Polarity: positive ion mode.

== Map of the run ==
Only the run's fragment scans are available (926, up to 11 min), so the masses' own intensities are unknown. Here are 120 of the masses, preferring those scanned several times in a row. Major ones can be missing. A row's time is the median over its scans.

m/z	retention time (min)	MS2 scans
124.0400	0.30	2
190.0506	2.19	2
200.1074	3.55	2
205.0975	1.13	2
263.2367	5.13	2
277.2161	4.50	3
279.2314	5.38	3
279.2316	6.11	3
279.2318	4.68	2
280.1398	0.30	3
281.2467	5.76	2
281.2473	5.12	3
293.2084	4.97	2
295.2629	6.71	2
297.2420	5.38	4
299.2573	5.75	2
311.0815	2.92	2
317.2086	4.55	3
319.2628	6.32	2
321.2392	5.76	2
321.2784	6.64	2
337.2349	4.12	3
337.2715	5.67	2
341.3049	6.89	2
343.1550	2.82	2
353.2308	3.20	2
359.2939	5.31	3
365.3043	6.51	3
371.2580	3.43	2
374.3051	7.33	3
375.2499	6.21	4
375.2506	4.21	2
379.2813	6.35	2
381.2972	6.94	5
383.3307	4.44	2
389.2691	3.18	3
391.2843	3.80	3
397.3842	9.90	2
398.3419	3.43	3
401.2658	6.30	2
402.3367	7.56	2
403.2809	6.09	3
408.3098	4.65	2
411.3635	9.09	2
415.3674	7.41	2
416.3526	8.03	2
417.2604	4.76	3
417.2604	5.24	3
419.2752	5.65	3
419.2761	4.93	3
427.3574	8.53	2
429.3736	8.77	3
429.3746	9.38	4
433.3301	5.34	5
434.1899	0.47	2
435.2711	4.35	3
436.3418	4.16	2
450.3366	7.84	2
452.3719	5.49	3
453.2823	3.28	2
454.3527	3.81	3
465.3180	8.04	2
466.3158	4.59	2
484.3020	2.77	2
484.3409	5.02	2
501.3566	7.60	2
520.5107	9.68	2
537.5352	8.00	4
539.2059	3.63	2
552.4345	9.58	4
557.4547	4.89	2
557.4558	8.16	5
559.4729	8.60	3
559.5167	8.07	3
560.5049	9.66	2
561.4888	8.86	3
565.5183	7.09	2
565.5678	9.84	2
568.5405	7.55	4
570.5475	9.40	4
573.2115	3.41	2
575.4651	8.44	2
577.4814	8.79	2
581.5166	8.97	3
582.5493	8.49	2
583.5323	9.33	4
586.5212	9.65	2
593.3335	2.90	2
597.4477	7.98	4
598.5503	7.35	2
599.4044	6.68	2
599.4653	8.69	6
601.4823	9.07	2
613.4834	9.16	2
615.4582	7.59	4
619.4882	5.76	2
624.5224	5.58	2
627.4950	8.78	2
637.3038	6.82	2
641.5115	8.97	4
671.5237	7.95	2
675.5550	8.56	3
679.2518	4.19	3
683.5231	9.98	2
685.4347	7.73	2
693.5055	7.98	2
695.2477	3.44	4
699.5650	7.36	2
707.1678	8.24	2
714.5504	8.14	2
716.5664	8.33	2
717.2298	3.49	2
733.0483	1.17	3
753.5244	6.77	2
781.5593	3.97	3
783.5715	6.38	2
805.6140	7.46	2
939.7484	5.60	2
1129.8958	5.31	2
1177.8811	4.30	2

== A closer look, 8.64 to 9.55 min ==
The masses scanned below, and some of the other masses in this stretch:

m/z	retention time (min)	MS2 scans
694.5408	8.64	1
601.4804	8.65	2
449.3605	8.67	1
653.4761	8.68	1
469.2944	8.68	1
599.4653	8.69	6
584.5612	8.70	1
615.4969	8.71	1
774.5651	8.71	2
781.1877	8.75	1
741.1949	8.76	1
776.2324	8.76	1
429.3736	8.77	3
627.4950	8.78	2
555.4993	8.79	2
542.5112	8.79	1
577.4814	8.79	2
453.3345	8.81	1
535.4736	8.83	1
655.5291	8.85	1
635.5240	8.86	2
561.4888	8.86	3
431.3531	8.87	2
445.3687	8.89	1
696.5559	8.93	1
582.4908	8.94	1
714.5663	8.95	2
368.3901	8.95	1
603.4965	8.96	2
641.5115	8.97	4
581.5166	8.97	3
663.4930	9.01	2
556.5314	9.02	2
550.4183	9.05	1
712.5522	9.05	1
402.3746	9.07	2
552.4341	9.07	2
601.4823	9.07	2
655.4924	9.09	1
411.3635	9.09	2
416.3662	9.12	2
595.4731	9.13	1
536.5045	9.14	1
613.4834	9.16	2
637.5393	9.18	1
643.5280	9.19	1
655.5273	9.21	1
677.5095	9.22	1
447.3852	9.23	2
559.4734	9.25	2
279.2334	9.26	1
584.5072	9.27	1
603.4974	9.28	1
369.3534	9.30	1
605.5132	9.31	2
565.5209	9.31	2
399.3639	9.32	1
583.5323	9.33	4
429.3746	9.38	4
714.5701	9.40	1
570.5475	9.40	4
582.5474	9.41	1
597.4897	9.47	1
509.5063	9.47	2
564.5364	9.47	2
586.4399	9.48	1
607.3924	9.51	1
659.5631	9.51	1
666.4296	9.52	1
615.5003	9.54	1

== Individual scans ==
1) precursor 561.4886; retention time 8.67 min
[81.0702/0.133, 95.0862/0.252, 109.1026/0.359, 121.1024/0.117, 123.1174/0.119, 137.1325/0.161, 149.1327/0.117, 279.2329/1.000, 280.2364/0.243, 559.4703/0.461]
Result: Ion formula C36H65O4+; adduct and structure open. Likely class: Fatty Acyls.
Peaks:
- 279.2329 = C18H31O2+
- 149.1327 = C11H17+
- 137.1325 = C10H17+
- 123.1174 = C9H15+
- 109.1026 = C8H13+
- 95.0862 = C7H11+
- 81.0702 = C6H9+

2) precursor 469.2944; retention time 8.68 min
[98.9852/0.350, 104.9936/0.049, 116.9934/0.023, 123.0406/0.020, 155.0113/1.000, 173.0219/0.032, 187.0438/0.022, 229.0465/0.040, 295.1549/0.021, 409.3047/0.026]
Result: Likely formula C22H45O8P ([M+H]+, ion C22H46O8P+). Likely class: Glycerophospholipids.
Peaks:
- 229.0465 = C6H14O7P+
- 155.0113 = C3H8O5P+
- 98.9852 = H4O4P+

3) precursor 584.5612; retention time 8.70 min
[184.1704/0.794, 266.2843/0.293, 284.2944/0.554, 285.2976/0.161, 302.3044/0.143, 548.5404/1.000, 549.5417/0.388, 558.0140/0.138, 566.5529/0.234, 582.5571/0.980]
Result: A weak lead: Cer 36:0;O3, C36H73NO4, [M+H]+.
Peaks:
- 566.5529 = C36H72NO3+
- 548.5404 = C36H70NO2+
- 302.3044 = C18H40NO2+
- 284.2944 = C18H38NO+
- 266.2843 = C18H36N+
- 184.1704 = C11H22NO+

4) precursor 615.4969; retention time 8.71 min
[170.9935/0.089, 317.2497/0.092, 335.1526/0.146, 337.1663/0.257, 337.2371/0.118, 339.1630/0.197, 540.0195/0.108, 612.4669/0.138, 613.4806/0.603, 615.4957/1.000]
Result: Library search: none. No formula scored well.

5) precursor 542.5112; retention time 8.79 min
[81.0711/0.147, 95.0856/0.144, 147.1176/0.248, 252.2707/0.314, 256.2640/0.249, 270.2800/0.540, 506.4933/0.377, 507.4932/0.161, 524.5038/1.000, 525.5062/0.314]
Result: Likely formula C33H67NO4 ([M+H]+, ion C33H68NO4+). Likely class: Sphingolipids.
Peaks:
- 524.5038 = C33H66NO3+
- 506.4933 = C33H64NO2+
- 270.2800 = C17H36NO+
- 256.2640 = C16H34NO+
- 252.2707 = C17H34N+
- 147.1176 = C11H15+
- 95.0856 = C7H11+
- 81.0711 = C6H9+

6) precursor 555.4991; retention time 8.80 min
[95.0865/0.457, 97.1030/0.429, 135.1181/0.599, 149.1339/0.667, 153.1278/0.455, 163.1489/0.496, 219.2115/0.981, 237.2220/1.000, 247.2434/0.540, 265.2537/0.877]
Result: Likely formula C34H66O5 ([M+H]+, ion C34H67O5+). Likely class: Fatty Acyls.
Peaks:
- 265.2537 = C18H33O+
- 247.2434 = C18H31+
- 237.2220 = C16H29O+
- 219.2115 = C16H27+
- 163.1489 = C12H19+
- 153.1278 = C10H17O+
- 149.1339 = C11H17+
- 95.0865 = C7H11+

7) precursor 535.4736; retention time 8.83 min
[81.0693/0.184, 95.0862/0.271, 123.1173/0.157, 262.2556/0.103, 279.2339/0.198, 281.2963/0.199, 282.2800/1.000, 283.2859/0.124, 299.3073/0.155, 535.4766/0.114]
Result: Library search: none. No formula scored well. Small ions: 123.1173 C9H15+, 95.0862 C7H11+.

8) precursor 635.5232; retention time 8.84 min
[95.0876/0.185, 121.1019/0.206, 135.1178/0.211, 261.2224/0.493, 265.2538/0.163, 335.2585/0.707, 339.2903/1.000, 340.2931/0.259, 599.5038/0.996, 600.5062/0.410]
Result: Likely formula C39H70O6 ([M+H]+, ion C39H71O6+). Likely class: Glycerolipids.
Peaks:
- 599.5038 = C39H67O4+
- 339.2903 = C21H39O3+
- 335.2585 = C21H35O3+
- 265.2538 = C18H33O+
- 261.2224 = C18H29O+

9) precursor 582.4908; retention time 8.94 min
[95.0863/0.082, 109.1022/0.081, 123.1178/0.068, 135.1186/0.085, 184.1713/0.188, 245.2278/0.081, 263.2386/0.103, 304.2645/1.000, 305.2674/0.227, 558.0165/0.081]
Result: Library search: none. Formula candidates: C38H64NO3+ 0.17. Small ions: 123.1178 C9H15+, 109.1022 C8H13+, 95.0863 C7H11+.

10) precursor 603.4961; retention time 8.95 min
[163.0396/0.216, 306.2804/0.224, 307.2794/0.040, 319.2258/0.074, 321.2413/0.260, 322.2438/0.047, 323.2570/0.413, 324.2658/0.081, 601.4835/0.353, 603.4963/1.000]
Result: Tentative composition C36H68NaO5+. A better scan would help confirm this.

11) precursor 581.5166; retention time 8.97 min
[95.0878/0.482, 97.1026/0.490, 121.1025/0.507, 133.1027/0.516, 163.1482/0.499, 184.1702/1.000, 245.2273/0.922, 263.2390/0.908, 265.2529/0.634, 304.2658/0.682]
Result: Tentative composition C36H69O5+.
Candidates for C36H68O5 [M+H]+, with the chance of each:
- 0.16 12-(12-hydroxyoctadecanoyloxy)octadec-9-enoic acid, CCCCCCC(O)CCCCCCCCCCC(=O)OC(CC=CCCCCCCCC(=O)O)CCCCCC
- 0.07 [(Z,12R)-12-hydroxyoctadec-9-enoyl] 12-hydroxyoctadecanoate, CCCCCCC(O)CC=CCCCCCCCC(=O)OC(=O)CCCCCCCCCCC(O)CCCCCC
- 0.77 none of these
Peaks:
- 265.2529 = C18H33O+
- 263.2390 = C18H31O+
- 245.2273 = C18H29+
- 163.1482 = C12H19+
- 133.1027 = C10H13+
- 97.1026 = C7H13+

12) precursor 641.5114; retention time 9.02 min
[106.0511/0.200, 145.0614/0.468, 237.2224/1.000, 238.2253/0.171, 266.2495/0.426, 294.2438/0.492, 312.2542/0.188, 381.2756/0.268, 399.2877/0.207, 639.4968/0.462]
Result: Likely formula C36H68N2O7 ([M+H]+, ion C36H69N2O7+). Likely class: Carboxylic acids and derivatives.
Candidates for C36H68N2O7 [M+H]+, with the chance of each:
- 0.21 Topostin D (D640), CCCCCCCCCCCCCC(CC(=O)NCC(=O)NC(CO)C(=O)O)OC(=O)CCCCCCCCCCCC(C)C
- 0.20 CC(C)CCCCCCCCCCCC(=O)OC(CCCCCCCCCCC(C)C)CC(=O)NCC(=O)NC(CO)C(=O)O
- 0.13 NAGlySer 15:0/16:0, CCCCCCCCCCCCCCC(=O)OC(CCCCCCCC)CCCCCCC(=O)NCC(=O)NC(CO)C(=O)O
- 0.46 none of these
Peaks:
- 399.2877 = C21H39N2O5+
- 381.2756 = C21H37N2O4+
- 312.2542 = C18H34NO3+
- 294.2438 = C18H32NO2+
- 266.2495 = C17H32NO+
- 237.2224 = C16H29O+
- 145.0614 = C5H9N2O3+
- 106.0511 = C3H8NO3+

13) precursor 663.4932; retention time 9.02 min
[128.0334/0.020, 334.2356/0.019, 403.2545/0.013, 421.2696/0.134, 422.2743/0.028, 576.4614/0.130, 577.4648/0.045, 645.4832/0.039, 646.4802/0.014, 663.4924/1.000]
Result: Appears at about the same time as scan 12, and together they fit one molecule, C36H68N2O7, as [M+H]+ there and [M+Na]+ here. Tentatively Topostin D (D640), CCCCCCCCCCCCCC(CC(=O)NCC(=O)NC(CO)C(=O)O)OC(=O)CCCCCCCCCCCC(C)C or a related isomer (C36H68N2O7, [M+Na]+). Likely class: Carboxylic acids and derivatives.
Peaks:
- 663.4924 = precursor
- 645.4832 = C36H66N2NaO6+
- 421.2696 = C21H38N2NaO5+
- 334.2356 = C18H33NNaO3+

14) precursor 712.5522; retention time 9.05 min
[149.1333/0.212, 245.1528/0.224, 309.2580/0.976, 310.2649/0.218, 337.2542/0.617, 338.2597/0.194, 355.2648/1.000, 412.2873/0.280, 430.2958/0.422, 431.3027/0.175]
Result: Likely formula C44H73NO6 ([M+H]+, ion C44H74NO6+). Likely class: Steroids and steroid derivatives.
Candidates for C44H73NO6 [M+H]+, with the chance of each:
- 0.16 CCCCCCCCC=CCCCCCCCC(=O)OC1CCC2(C)C(CCC3C2CC(=O)C2(C)C(C(C)CCC(=O)NCC(=O)O)CCC32)C1 (in silico)
- 0.84 none of these
Peaks:
- 430.2958 = C26H40NO4+
- 412.2873 = C26H38NO3+
- 355.2648 = C24H35O2+
- 337.2542 = C24H33O+
- 309.2580 = C23H33+
- 245.1528 = C16H21O2+
- 149.1333 = C11H17+

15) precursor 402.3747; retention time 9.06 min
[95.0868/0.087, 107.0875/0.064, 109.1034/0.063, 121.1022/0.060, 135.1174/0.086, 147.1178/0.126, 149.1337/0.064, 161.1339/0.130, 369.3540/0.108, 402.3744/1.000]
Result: Likely formula C27H47NO ([M+H]+, ion C27H48NO+). Likely class: Steroids and steroid derivatives.
Candidates for C27H47NO [M+H]+, with the chance of each:
- 0.28 CC(C)CCCC(C)C1CCC2C3CC=C4CC(NO)CCC4(C)C3CCC12C
- 0.06 CNC(C)CCCC(C)C1CCC2C3CC=C4CC(O)CCC4(C)C3CCC12C
- 0.05 CC(C)CCCC(C)C1CCC2C3CC=C4CC(ON)CCC4(C)C3CCC12C
- 0.04 CC(C)CCCC(C)C1CCC2C3CC(=NO)C4CCCCC4(C)C3CCC12C
- 0.57 none of these
Peaks:
- 402.3744 = precursor
- 161.1339 = C12H17+
- 149.1337 = C11H17+
- 147.1178 = C11H15+
- 95.0868 = C7H11+

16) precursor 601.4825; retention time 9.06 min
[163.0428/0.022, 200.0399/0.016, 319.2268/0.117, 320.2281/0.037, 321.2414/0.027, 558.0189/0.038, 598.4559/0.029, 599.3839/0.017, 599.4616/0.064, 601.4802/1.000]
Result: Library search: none. No formula scored well.

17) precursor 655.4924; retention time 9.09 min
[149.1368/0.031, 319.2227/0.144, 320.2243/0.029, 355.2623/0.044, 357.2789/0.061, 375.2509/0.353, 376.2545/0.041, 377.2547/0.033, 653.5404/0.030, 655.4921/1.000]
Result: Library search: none. No formula scored well.

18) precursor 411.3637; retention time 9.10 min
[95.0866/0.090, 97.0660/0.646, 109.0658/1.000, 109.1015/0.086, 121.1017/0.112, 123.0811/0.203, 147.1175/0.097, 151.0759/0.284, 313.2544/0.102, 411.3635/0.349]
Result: Likely formula C29H46O ([M+H]+, ion C29H47O+). Likely class: Steroids and steroid derivatives. A better scan would help confirm this.
Candidates for C29H46O [M+H]+, with the chance of each:
- 0.19 Stigmasta-4,22-dien-3-one, CCC(C=CC(C)C1CCC2C3CCC4=CC(=O)CCC4(C)C3CCC12C)C(C)C
- 0.03 C=C(CCC(C)C1CCC2C3CCC4=CC(=O)CCC4(C)C3CCC12C)C(C)CC
- 0.78 none of these
Peaks:
- 411.3635 = precursor
- 313.2544 = C22H33O+
- 147.1175 = C11H15+
- 123.0811 = C8H11O+
- 109.1015 = C8H13+
- 109.0658 = C7H9O+
- 97.0660 = C6H9O+
- 95.0866 = C7H11+

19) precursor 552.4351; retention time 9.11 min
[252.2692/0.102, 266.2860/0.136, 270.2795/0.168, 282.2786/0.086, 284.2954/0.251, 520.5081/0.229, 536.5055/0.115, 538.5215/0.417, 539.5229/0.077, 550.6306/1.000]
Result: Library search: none. No formula scored well.

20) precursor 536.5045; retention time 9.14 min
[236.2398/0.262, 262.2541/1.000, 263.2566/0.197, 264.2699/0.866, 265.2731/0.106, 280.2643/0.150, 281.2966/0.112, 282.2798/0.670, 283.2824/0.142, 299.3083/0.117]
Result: [M+H]+ of Cer 34:2;O2, C34H65NO3 (rule-based lipid annotation).
Peaks:
- 282.2798 = C18H36NO+
- 280.2643 = C18H34NO+
- 264.2699 = C18H34N+
- 262.2541 = C18H32N+
- 236.2398 = C16H30N+

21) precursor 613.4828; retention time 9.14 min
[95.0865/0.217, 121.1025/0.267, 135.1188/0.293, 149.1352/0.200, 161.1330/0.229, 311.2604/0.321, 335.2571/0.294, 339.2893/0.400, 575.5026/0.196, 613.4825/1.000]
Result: Likely formula C39H64O5 ([M+H]+, ion C39H65O5+).
Peaks:
- 613.4825 = precursor
- 339.2893 = C21H39O3+
- 335.2571 = C21H35O3+
- 311.2604 = C19H35O3+
- 161.1330 = C12H17+
- 95.0865 = C7H11+

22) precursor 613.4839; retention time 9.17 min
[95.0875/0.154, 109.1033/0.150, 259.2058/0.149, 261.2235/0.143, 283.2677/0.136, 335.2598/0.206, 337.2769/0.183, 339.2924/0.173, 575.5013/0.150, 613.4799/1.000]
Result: Likely formula C39H64O5 ([M+H]+, ion C39H65O5+).
Peaks:
- 613.4799 = precursor
- 339.2924 = C21H39O3+
- 337.2769 = C21H37O3+
- 335.2598 = C21H35O3+
- 261.2235 = C18H29O+
- 259.2058 = C18H27O+

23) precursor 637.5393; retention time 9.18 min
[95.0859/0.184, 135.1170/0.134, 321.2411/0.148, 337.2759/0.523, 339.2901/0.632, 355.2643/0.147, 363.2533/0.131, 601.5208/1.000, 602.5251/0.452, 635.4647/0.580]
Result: Tentative composition C39H73O6+.
Peaks:
- 601.5208 = C39H69O4+
- 339.2901 = C21H39O3+
- 337.2759 = C21H37O3+
- 321.2411 = C20H33O3+
- 95.0859 = C7H11+

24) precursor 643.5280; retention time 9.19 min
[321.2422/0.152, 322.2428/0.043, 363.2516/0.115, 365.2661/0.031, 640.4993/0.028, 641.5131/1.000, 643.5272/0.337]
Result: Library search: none. Formula candidates: C36H71N2O7+ 0.11.

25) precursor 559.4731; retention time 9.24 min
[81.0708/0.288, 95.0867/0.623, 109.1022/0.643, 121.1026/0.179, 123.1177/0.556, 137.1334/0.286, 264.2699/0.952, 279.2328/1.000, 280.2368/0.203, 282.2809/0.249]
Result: Ion formula C36H63O4+; adduct and structure open. Likely class: Fatty Acyls.
Peaks:
- 279.2328 = C18H31O2+
- 137.1334 = C10H17+
- 123.1177 = C9H15+
- 109.1022 = C8H13+
- 95.0867 = C7H11+
- 81.0708 = C6H9+

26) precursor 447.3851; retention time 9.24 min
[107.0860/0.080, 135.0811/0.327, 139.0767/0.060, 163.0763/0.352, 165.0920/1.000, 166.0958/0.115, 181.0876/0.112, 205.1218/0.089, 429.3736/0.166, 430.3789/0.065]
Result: Ion formula C29H51O3+; adduct and structure open. Likely class: Prenol lipids.
Peaks:
- 429.3736 = C29H49O2+
- 205.1218 = C13H17O2+
- 181.0876 = C10H13O3+
- 165.0920 = C10H13O2+
- 163.0763 = C10H11O2+
- 139.0767 = C8H11O2+
- 135.0811 = C9H11O+
- 107.0860 = C8H11+

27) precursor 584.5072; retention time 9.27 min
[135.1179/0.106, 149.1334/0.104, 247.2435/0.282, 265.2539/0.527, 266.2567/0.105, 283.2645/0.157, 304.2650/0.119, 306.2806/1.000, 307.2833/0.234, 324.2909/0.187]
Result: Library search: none. Formula candidates: C38H66NO3+ 0.17. Small ions: 149.1334 C11H17+.

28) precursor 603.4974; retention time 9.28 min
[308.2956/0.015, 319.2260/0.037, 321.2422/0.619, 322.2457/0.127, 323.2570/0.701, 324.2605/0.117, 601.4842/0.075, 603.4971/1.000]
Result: Tentative composition C36H68NaO5+.
Candidates for C36H68O5 [M+Na]+, with the chance of each:
- 0.18 [(Z,12R)-12-hydroxyoctadec-9-enoyl] 12-hydroxyoctadecanoate, CCCCCCC(O)CC=CCCCCCCCC(=O)OC(=O)CCCCCCCCCCC(O)CCCCCC
- 0.09 12-(12-hydroxyoctadecanoyloxy)octadec-9-enoic acid, CCCCCCC(O)CCCCCCCCCCC(=O)OC(CC=CCCCCCCCC(=O)O)CCCCCC
- 0.73 none of these

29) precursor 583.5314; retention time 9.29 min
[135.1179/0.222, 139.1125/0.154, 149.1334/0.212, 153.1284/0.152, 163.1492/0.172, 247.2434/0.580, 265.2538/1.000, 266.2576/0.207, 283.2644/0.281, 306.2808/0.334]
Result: Likely formula C36H70O5 ([M+H]+, ion C36H71O5+). Likely class: Fatty Acyls.
Candidates for C36H70O5 [M+H]+, with the chance of each:
- 0.13 12-(12-hydroxyoctadecanoyloxy)octadecanoic acid, CCCCCCC(O)CCCCCCCCCCC(=O)OC(CCCCCC)CCCCCCCCCCC(=O)O
- 0.06 12-(7-hydroxyoctadecanoyloxy)octadecanoic acid, CCCCCCCCCCCC(O)CCCCCC(=O)OC(CCCCCC)CCCCCCCCCCC(=O)O
- 0.81 none of these
Peaks:
- 283.2644 = C18H35O2+
- 265.2538 = C18H33O+
- 247.2434 = C18H31+
- 163.1492 = C12H19+
- 153.1284 = C10H17O+
- 149.1334 = C11H17+
- 139.1125 = C9H15O+

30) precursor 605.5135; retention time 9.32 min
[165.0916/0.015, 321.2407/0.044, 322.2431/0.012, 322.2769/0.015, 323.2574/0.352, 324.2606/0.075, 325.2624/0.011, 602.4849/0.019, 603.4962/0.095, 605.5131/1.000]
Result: Appears at about the same time as scan 29, and the two masses fit one molecule, C36H70O5, as [M+H]+ there and [M+Na]+ here. That would make the ion C36H70NaO5+.
Peaks:
- 605.5131 = precursor
- 321.2407 = C18H34NaO3+
- 165.0916 = C10H13O2+

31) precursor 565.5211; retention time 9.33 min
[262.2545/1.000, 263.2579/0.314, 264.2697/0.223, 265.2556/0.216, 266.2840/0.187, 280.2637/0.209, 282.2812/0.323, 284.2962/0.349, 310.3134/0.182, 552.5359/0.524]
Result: Ion formula C36H69O4+; adduct and structure open. A better scan would help confirm this. Some main peaks are unassigned, so the spectrum may be mixed.

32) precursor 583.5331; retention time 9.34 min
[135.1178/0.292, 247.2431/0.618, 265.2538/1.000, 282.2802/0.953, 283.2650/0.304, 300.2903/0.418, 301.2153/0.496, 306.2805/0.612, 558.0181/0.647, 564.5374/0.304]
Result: Likely formula C36H70O5 ([M+H]+, ion C36H71O5+). Likely class: Fatty Acyls. A better scan would help confirm this.
Candidates for C36H70O5 [M+H]+, with the chance of each:
- 0.11 12-(12-hydroxyoctadecanoyloxy)octadecanoic acid, CCCCCCC(O)CCCCCCCCCCC(=O)OC(CCCCCC)CCCCCCCCCCC(=O)O
- 0.05 12-(7-hydroxyoctadecanoyloxy)octadecanoic acid, CCCCCCCCCCCC(O)CCCCCC(=O)OC(CCCCCC)CCCCCCCCCCC(=O)O
- 0.84 none of these
Peaks:
- 283.2650 = C18H35O2+
- 265.2538 = C18H33O+
- 247.2431 = C18H31+

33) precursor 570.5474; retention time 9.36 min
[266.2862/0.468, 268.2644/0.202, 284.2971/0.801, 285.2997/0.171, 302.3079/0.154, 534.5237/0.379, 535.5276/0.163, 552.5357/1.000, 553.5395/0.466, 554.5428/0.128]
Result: A weak lead: Cer 35:0;O3, C35H71NO4, [M+H]+.
Peaks:
- 552.5357 = C35H70NO3+
- 534.5237 = C35H68NO2+
- 302.3079 = C18H40NO2+
- 284.2971 = C18H38NO+
- 268.2644 = C17H34NO+
- 266.2862 = C18H36N+

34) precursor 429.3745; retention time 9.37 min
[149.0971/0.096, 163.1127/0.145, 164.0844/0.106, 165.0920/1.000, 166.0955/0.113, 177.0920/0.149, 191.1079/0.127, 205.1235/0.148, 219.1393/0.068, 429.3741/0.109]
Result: Likely formula C29H48O2 ([M+H]+, ion C29H49O2+). Likely class: Prenol lipids.
Peaks:
- 429.3741 = precursor
- 219.1393 = C14H19O2+
- 205.1235 = C13H17O2+
- 191.1079 = C12H15O2+
- 177.0920 = C11H13O2+
- 165.0920 = C10H13O2+
- 163.1127 = C11H15O+
- 149.0971 = C10H13O+

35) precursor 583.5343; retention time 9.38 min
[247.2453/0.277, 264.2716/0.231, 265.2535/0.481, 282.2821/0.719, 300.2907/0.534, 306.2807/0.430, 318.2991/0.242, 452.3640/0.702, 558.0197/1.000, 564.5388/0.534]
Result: Tentative composition C36H71O5+. A better scan would help confirm this. Some main peaks are unassigned, so the spectrum may be mixed.

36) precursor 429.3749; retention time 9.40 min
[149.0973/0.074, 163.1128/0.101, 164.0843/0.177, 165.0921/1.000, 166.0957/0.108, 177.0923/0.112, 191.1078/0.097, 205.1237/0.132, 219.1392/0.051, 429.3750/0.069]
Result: Likely formula C29H48O2 ([M+H]+, ion C29H49O2+). Likely class: Prenol lipids.
Peaks:
- 429.3750 = precursor
- 219.1392 = C14H19O2+
- 205.1237 = C13H17O2+
- 191.1078 = C12H15O2+
- 177.0923 = C11H13O2+
- 165.0921 = C10H13O2+
- 163.1128 = C11H15O+
- 149.0973 = C10H13O+

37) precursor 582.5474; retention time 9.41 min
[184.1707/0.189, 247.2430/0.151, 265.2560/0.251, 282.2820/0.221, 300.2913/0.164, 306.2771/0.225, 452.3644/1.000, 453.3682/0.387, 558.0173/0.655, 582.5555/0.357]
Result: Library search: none. No formula scored well.

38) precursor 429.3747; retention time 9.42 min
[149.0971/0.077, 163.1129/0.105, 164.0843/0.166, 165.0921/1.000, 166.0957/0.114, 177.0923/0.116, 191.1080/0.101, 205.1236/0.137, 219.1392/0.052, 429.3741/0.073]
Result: Likely formula C29H48O2 ([M+H]+, ion C29H49O2+). Likely class: Prenol lipids.
Peaks:
- 429.3741 = precursor
- 219.1392 = C14H19O2+
- 205.1236 = C13H17O2+
- 191.1080 = C12H15O2+
- 177.0923 = C11H13O2+
- 165.0921 = C10H13O2+
- 163.1129 = C11H15O+
- 149.0971 = C10H13O+

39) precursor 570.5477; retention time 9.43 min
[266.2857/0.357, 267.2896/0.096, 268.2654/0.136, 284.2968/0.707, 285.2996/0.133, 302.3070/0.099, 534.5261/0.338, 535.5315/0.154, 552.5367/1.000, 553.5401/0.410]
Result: A weak lead: Cer 35:0;O3, C35H71NO4, [M+H]+.
Peaks:
- 552.5367 = C35H70NO3+
- 534.5261 = C35H68NO2+
- 302.3070 = C18H40NO2+
- 284.2968 = C18H38NO+
- 268.2654 = C17H34NO+
- 266.2857 = C18H36N+

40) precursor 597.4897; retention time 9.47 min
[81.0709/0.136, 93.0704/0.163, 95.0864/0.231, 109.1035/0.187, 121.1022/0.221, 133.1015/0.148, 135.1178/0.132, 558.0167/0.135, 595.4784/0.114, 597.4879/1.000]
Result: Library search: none. No formula scored well. Small ions: 133.1015 C10H13+, 95.0864 C7H11+, 93.0704 C7H9+, 81.0709 C6H9+.

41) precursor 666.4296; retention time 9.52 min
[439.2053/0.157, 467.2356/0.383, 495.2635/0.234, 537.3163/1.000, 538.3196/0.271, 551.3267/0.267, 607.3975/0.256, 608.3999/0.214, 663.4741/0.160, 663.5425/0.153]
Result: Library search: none. No formula scored well.

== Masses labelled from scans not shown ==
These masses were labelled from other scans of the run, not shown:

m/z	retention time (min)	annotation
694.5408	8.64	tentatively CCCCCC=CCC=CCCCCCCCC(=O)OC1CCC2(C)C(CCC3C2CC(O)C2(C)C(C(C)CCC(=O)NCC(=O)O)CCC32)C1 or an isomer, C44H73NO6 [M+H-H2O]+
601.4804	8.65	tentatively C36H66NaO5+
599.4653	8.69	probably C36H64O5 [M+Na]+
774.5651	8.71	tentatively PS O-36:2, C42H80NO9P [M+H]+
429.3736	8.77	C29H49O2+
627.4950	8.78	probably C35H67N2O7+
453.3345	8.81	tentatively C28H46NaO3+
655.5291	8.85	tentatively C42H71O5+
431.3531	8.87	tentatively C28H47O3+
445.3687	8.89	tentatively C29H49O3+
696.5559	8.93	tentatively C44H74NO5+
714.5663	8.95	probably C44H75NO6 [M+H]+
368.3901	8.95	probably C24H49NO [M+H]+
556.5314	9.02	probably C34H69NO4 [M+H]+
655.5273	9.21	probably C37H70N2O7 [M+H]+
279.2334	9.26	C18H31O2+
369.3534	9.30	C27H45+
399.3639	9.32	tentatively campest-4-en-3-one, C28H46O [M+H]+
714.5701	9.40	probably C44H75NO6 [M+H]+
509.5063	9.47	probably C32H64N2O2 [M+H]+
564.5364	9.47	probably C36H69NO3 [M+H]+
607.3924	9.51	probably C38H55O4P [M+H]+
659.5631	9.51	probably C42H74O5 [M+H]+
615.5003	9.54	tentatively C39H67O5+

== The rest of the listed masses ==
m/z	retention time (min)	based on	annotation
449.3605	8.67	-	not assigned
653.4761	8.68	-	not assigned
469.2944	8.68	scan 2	probably C22H45O8P [M+H]+
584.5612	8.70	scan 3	tentatively Cer 36:0;O3, C36H73NO4 [M+H]+
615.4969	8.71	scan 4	not assigned
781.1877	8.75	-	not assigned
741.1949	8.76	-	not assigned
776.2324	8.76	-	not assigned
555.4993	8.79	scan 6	probably C34H66O5 [M+H]+
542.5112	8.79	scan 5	probably C33H67NO4 [M+H]+
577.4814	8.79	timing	probably [M+Na]+ of the molecule that gives 555.4993 (C34H66O5)
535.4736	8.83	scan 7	not assigned
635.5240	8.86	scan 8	probably C39H70O6 [M+H]+
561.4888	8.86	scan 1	C36H65O4+
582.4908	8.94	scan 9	not assigned
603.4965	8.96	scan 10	tentatively C36H68NaO5+
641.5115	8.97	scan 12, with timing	probably [M+H]+ of the molecule that gives 663.4930 (tentatively Topostin D (D640) or an isomer)
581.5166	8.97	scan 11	tentatively C36H69O5+
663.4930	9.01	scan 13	tentatively Topostin D (D640) or an isomer, C36H68N2O7 [M+Na]+
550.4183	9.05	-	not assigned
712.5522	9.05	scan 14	probably C44H73NO6 [M+H]+
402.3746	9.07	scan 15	probably C27H47NO [M+H]+
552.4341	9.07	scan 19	not assigned
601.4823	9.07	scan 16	not assigned
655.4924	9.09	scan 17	not assigned
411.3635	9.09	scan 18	probably C29H46O [M+H]+
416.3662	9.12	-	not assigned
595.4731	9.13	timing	probably [M+H-H2O]+ of the molecule that gives 613.4834 (C39H64O5)
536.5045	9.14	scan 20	Cer 34:2;O2, C34H65NO3 [M+H]+
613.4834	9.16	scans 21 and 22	probably C39H64O5 [M+H]+
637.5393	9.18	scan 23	tentatively C39H73O6+
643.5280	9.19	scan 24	not assigned
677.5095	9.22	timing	probably [M+Na]+ of the molecule that gives 655.5273 (C37H70N2O7)
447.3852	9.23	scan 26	C29H51O3+
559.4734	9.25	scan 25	C36H63O4+
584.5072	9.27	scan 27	not assigned
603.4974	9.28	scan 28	tentatively C36H68NaO5+
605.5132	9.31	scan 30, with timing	probably [M+Na]+ of the molecule that gives 583.5323 (C36H70O5)
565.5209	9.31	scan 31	probably C36H69O4+ (the spectrum may be mixed)
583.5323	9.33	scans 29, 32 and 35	probably C36H70O5 [M+H]+
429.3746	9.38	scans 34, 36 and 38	probably C29H48O2 [M+H]+
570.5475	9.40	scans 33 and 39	tentatively Cer 35:0;O3, C35H71NO4 [M+H]+
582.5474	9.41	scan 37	not assigned
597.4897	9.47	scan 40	not assigned
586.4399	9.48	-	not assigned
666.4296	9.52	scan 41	not assigned

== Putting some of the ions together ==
- At 8.79 min, 2 masses probably come from one molecule, C34H66O5: 555.4993 [M+H]+ and 577.4814 [M+Na]+.
- At 9.01 min, 2 masses probably come from one molecule, tentatively Topostin D (D640) or an isomer (C36H68N2O7): 663.4930 [M+Na]+ and 641.5115 [M+H]+.
- At 9.16 min, 2 masses probably come from one molecule, C39H64O5: 613.4834 [M+H]+ and 595.4731 [M+H-H2O]+.
- At 9.21 min, 2 masses probably come from one molecule, C37H70N2O7: 655.5273 [M+H]+ and 677.5095 [M+Na]+.
- At 9.33 min, 2 masses probably come from one molecule, C36H70O5: 583.5323 [M+H]+ and 605.5132 [M+Na]+.